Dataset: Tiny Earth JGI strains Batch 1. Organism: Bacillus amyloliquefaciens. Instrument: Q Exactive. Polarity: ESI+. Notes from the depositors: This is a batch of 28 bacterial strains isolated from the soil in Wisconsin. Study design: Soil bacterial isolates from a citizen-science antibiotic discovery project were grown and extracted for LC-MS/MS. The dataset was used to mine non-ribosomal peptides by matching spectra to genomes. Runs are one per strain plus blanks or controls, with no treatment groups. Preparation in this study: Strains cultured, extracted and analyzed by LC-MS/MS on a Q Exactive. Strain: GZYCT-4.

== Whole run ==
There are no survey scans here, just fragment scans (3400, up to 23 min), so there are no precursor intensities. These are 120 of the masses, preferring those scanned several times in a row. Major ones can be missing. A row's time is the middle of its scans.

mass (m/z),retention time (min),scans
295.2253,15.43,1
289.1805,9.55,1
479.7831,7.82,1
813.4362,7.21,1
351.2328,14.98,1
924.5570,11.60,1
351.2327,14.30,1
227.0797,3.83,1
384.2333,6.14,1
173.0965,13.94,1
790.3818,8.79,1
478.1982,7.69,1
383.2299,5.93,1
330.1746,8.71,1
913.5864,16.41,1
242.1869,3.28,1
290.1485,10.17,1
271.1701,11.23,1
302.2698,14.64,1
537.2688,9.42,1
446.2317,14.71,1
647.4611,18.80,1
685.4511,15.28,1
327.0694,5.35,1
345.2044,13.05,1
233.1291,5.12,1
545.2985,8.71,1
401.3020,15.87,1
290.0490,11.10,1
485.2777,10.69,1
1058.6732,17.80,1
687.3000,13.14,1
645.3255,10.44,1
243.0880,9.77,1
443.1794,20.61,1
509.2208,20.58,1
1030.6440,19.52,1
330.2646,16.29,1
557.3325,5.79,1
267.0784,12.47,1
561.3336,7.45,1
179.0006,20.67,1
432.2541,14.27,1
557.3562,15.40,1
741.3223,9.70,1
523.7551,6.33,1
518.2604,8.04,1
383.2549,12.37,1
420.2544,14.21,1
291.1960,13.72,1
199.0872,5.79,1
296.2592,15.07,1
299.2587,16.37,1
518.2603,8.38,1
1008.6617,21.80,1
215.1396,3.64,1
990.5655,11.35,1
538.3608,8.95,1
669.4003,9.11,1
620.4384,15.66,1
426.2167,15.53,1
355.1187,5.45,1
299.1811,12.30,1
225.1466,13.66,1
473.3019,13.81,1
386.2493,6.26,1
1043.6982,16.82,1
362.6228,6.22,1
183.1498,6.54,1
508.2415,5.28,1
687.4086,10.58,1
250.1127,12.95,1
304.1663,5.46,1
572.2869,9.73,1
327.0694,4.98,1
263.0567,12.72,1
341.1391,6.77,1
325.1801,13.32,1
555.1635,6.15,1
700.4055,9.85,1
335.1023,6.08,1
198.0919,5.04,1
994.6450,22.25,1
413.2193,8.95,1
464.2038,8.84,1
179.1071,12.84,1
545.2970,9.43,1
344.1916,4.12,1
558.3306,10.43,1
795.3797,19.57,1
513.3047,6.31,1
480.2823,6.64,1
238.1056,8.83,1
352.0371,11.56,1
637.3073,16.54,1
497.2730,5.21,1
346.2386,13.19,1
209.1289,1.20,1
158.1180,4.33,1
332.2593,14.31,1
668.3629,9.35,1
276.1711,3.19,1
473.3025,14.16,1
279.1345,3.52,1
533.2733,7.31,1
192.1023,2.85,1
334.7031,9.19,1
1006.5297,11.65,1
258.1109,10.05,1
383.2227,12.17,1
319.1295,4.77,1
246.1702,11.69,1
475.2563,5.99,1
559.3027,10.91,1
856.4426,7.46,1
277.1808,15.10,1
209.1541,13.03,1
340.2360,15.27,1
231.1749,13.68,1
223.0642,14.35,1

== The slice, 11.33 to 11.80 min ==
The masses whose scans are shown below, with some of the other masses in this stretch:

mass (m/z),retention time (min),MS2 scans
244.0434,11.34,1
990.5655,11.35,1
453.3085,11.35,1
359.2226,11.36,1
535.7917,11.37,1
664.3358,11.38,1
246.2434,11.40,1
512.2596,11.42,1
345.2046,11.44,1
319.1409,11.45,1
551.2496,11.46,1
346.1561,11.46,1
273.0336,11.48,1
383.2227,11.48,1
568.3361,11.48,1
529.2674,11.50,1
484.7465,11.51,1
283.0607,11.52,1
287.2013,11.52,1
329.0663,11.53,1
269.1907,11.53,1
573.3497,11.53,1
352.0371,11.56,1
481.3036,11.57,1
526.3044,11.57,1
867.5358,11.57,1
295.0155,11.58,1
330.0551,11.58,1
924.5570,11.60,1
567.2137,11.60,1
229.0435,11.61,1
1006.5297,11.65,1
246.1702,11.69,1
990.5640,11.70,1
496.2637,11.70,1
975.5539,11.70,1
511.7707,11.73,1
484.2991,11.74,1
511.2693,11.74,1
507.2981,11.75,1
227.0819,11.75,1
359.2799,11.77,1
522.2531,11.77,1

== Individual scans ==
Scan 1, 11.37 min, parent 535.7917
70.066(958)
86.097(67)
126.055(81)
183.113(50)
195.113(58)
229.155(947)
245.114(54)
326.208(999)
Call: By mass alone: 126.055 C6H8NO2+, 86.097 C5H12N+.

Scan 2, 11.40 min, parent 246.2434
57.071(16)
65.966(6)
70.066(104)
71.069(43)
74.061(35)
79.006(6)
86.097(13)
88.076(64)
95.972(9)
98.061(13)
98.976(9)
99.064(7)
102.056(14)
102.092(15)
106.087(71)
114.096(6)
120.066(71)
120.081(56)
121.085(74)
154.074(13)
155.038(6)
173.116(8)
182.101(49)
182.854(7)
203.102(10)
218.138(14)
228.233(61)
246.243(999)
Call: Ion formula C14H32NO2+; adduct and structure open.
Peak formulas, by exact mass:
- 57.071: C4H9+
- 228.233: C14H30NO+ loss of H2O
- 246.243: precursor

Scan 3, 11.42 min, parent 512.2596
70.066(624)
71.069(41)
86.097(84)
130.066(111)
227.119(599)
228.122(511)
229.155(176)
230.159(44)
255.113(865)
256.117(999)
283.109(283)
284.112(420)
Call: Ion C27H35N4O6+, likely [M+H]+ of C27H34N4O6; structure open. The selected precursor is its M+1 isotope peak.

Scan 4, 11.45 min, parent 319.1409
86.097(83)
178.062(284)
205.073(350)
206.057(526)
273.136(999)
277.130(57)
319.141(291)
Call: Ion C15H19N4O4+, likely [M+H]+ of C15H18N4O4; structure open. Class: Carboxylic acids and derivatives.
Possible structures for C15H18N4O4 [M+H]+ (probability):
- 0.15 CCC(C)C(NC(=O)c1ccc2nc(C)[nH]c(=O)c2n1)C(=O)O (in silico)
- 0.85 none of these
Peak formulas, by exact mass:
- 86.097: C5H12N+
- 178.062: C8H8N3O2+
- 205.073: C9H9N4O2+
- 206.057: C9H8N3O3+
- 273.136: C14H17N4O2+ loss of CH2O2
- 277.130: C13H17N4O3+ loss of C2H2O
- 319.141: precursor

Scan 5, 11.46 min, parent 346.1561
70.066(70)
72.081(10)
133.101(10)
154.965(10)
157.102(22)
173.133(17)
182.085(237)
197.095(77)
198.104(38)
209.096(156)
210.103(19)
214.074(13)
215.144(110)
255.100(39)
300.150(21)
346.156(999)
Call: Ion C21H20N3O2+, likely [M+H]+ of C21H19N3O2; structure open.
Peak formulas, by exact mass:
- 70.066: C4H8N+
- 72.081: C4H10N+
- 133.101: C10H13+
- 157.102: C12H13+
- 182.085: C12H10N2+•
- 197.095: C12H11N3+•
- 198.104: C12H12N3+
- 209.096: C13H11N3+•
- 210.103: C13H12N3+
- 255.100: C14H13N3O2+•
- 300.150: C20H18N3+ loss of CH2O2
- 346.156: precursor

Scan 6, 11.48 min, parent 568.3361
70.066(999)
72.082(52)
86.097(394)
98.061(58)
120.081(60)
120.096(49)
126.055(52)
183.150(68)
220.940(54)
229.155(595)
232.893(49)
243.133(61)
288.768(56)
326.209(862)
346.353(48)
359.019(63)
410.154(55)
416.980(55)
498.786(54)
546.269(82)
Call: [M+H]+ of C27H45N5O8; a weak lead is CCC(C)C(NC(=O)C1CCCN1C(=O)C(N)CCC(=O)O)C(=O)N1CCCC1C(=O)NC(CC(C)C)C(=O)O or something close to it. Class: Polypeptides.
Peak formulas, by exact mass:
- 70.066: C4H8N+
- 72.082: C4H10N+
- 86.097: C5H12N+
- 98.061: C5H8NO+
- 120.081: C8H10N+
- 126.055: C6H8NO2+
- 183.150: C10H19N2O+
- 229.155: C11H21N2O3+
- 326.209: C16H28N3O4+

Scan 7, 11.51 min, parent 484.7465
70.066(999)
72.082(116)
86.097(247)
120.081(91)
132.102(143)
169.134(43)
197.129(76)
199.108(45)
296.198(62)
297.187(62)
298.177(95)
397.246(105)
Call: By mass alone: 132.102 C6H14NO2+, 120.081 C8H10N+, 86.097 C5H12N+. Commonly read as 86.097 (leucine or isoleucine immonium), though other structures fit.

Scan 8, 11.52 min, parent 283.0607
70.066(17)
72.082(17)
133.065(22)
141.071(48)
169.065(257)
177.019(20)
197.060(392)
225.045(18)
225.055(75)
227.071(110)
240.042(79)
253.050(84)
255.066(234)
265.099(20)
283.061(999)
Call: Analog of 8-Hydroxydaidzein (O=c1c(-c2ccc(O)cc2)coc2c(O)c(O)ccc12); mass difference +12.0000, +C. Formula C16H10O5, [M+H]+. Treat the relationship as a lead only.
Peak formulas, by exact mass:
- 169.065: C12H9O+
- 197.060: C13H9O2+ loss of C3H2O3
- 225.055: C14H9O3+ loss of C2H2O2
- 227.071: C14H11O3+ loss of C2O2
- 253.050: C15H9O4+ loss of CH2O
- 255.066: C15H11O4+ loss of CO
- 283.061: precursor

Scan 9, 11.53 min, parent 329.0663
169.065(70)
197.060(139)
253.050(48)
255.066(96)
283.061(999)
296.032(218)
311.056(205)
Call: Ion C17H13O7+, likely [M+H]+ of C17H12O7; structure open.
Peak formulas, by exact mass:
- 169.065: C12H9O+
- 197.060: C13H9O2+
- 253.050: C15H9O4+ loss of C2H4O3
- 255.066: C15H11O4+ loss of C2H2O3
- 283.061: C16H11O5+ loss of CH2O2
- 311.056: C17H11O6+ loss of H2O

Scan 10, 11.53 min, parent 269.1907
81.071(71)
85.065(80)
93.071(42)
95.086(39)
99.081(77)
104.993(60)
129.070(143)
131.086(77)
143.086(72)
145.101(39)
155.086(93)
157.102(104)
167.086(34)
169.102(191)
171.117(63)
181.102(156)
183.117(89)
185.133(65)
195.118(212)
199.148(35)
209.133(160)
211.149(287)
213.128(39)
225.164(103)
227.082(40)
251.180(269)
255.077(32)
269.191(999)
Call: Ion formula C19H25O+; adduct and structure open.
Peak formulas, by exact mass:
- 81.071: C6H9+
- 85.065: C5H9O+
- 93.071: C7H9+
- 95.086: C7H11+
- 99.081: C6H11O+
- 129.070: C10H9+
- 131.086: C10H11+
- 143.086: C11H11+
- 145.101: C11H13+
- 155.086: C12H11+
- 157.102: C12H13+
- 167.086: C13H11+
- 169.102: C13H13+
- 171.117: C13H15+ loss of C6H10O
- 181.102: C14H13+ loss of C5H12O
- 183.117: C14H15+ loss of C5H10O
- 185.133: C14H17+ loss of C5H8O
- 195.118: C15H15+ loss of C4H10O
- 199.148: C15H19+ loss of C4H6O
- 209.133: C16H17+ loss of C3H8O
- 211.149: C16H19+ loss of C3H6O
- 213.128: C15H17O+ loss of C4H8
- 225.164: C17H21+ loss of C2H4O
- 251.180: C19H23+ loss of H2O
- 269.191: precursor

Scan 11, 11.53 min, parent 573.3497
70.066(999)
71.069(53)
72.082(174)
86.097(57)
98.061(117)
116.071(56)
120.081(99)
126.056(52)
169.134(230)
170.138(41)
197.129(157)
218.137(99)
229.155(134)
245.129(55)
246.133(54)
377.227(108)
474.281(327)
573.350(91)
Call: By mass alone: 169.134 C9H17N2O+, 126.056 C6H8NO2+, 120.081 C8H10N+, 116.071 C5H10NO2+, 98.061 C5H8NO+, 86.097 C5H12N+.

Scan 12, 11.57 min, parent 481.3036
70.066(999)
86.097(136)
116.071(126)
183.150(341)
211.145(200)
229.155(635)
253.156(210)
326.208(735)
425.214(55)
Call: Ion C24H41N4O6+, likely [M+H]+ of C24H40N4O6; structure open. Class: Polypeptides.
Peak formulas, by exact mass:
- 70.066: C4H8N+
- 86.097: C5H12N+
- 116.071: C5H10NO2+
- 183.150: C10H19N2O+
- 211.145: C11H19N2O2+
- 229.155: C11H21N2O3+
- 253.156: C13H21N2O3+
- 326.208: C16H28N3O4+

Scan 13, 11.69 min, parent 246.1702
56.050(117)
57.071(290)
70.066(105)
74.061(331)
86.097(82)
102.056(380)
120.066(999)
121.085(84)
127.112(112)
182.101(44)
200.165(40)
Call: Ion formula C12H24NO4+; adduct and structure open. Class: Carboxylic acids and derivatives.
Peak formulas, by exact mass:
- 56.050: C3H6N+
- 57.071: C4H9+
- 70.066: C4H8N+
- 74.061: C3H8NO+
- 86.097: C5H12N+
- 102.056: C4H8NO2+
- 120.066: C4H10NO3+
- 127.112: C8H15O+
- 200.165: C11H22NO2+ loss of CH2O2

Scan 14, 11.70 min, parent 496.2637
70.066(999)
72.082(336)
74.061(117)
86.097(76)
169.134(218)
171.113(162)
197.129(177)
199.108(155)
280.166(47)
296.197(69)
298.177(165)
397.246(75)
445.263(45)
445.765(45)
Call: By mass alone: 171.113 C8H15N2O2+, 169.134 C9H17N2O+, 86.097 C5H12N+.

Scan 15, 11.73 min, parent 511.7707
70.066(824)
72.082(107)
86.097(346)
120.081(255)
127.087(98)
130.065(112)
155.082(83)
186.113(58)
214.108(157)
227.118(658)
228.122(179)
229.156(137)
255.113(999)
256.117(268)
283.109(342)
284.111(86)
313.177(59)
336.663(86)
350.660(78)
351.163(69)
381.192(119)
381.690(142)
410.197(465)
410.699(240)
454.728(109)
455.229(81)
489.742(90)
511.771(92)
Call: By mass alone: 155.082 C7H11N2O2+, 130.065 C9H8N+, 127.087 C6H11N2O+, 120.081 C8H10N+, 86.097 C5H12N+. Commonly read as 120.081 (phenylalanine immonium), 86.097 (leucine or isoleucine immonium), though other structures fit.

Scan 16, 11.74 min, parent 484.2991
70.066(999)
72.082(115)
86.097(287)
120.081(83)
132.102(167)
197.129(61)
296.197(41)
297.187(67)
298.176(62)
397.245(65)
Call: By mass alone: 132.102 C6H14NO2+, 120.081 C8H10N+, 86.097 C5H12N+, 72.082 C4H10N+. Commonly read as 86.097 (leucine or isoleucine immonium), though other structures fit.

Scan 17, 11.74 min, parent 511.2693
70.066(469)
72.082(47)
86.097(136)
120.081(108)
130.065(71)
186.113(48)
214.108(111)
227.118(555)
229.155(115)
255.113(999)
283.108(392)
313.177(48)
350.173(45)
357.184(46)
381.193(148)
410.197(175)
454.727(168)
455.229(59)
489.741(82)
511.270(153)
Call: By mass alone: 130.065 C9H8N+, 120.081 C8H10N+, 86.097 C5H12N+.

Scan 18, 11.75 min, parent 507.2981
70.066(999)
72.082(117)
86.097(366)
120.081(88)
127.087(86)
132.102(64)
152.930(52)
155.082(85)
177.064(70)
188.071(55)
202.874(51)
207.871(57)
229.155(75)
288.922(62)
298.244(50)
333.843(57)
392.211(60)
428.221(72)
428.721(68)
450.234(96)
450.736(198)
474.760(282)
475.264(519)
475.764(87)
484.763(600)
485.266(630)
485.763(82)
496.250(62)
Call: By mass alone: 155.082 C7H11N2O2+, 132.102 C6H14NO2+, 127.087 C6H11N2O+, 120.081 C8H10N+, 86.097 C5H12N+. Commonly read as 86.097 (leucine or isoleucine immonium), though other structures fit.

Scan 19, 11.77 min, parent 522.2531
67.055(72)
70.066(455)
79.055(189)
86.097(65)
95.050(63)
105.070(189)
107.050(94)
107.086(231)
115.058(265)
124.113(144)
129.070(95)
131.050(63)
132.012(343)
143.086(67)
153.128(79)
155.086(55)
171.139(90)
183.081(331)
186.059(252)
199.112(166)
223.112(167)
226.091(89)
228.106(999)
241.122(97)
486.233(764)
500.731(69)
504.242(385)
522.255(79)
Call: Ion C27H40NO7S+, likely [M+H]+ of C27H39NO7S; structure open.
Peak formulas, by exact mass:
- 67.055: C5H7+
- 70.066: C4H8N+
- 79.055: C6H7+
- 86.097: C5H12N+
- 95.050: C6H7O+
- 105.070: C8H9+
- 107.050: C7H7O+
- 107.086: C8H11+
- 115.058: C6H11S+
- 124.113: C8H14N+
- 129.070: C10H9+
- 131.050: C9H7O+
- 132.012: C4H6NO2S+
- 143.086: C11H11+
- 153.128: C10H17O+
- 155.086: C12H11+
- 171.139: C10H19O2+
- 183.081: C13H11O+
- 186.059: C8H12NO2S+
- 199.112: C14H15O+
- 223.112: C16H15O+
- 226.091: C11H16NO2S+
- 228.106: C11H18NO2S+
- 241.122: C16H17O2+
- 486.233: C27H36NO5S+ loss of 2 H2O
- 504.242: C27H38NO6S+ loss of H2O
- 522.255: precursor

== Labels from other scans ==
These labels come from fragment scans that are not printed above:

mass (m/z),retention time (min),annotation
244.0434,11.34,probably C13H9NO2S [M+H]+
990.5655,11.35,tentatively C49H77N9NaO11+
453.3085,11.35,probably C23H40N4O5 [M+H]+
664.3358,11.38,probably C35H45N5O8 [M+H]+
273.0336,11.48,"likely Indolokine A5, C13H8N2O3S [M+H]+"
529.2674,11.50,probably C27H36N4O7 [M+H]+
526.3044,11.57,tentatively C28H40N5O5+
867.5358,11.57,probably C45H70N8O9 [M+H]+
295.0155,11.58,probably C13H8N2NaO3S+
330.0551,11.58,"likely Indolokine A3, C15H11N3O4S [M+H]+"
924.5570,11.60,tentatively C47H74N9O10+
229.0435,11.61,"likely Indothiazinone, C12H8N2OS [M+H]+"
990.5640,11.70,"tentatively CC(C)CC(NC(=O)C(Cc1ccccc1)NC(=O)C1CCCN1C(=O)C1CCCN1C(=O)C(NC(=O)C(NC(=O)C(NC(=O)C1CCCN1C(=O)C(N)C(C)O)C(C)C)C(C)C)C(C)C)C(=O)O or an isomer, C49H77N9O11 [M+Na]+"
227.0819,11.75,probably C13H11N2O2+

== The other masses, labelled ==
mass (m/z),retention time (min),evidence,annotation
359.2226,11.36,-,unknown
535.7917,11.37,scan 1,unknown
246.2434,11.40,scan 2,C14H32NO2+
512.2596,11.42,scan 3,perhaps an isotope peak of C27H35N4O6+
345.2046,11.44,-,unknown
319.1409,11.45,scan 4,probably C15H18N4O4 [M+H]+
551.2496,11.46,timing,probably [M+Na]+ of the molecule that gives 529.2674 (C27H36N4O7)
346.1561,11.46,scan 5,probably C21H19N3O2 [M+H]+
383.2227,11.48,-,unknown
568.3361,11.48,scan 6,"tentatively CCC(C)C(NC(=O)C1CCCN1C(=O)C(N)CCC(=O)O)C(=O)N1CCCC1C(=O)NC(CC(C)C)C(=O)O or an isomer, C27H45N5O8 [M+H]+"
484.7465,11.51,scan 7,unknown
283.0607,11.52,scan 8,probably C16H10O5 [M+H]+
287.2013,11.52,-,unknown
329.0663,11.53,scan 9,probably C17H12O7 [M+H]+
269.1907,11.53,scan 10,C19H25O+
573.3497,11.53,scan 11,unknown
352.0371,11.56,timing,probably [M+Na]+ of the molecule that gives 330.0551 (likely Indolokine A3)
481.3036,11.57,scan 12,probably C24H40N4O6 [M+H]+
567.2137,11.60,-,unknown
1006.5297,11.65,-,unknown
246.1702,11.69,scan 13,C12H24NO4+
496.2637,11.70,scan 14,unknown
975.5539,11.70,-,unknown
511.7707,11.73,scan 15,unknown
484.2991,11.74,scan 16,unknown
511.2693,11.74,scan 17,unknown
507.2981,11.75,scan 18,unknown
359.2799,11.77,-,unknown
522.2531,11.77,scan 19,probably C27H39NO7S [M+H]+

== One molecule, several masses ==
- At 11.50 min, 2 masses probably come from one molecule, C27H36N4O7: 529.2674 [M+H]+ and 551.2496 [M+Na]+.
- At 11.58 min, 2 masses probably come from one molecule, likely Indolokine A3 (C15H11N3O4S): 330.0551 [M+H]+ and 352.0371 [M+Na]+.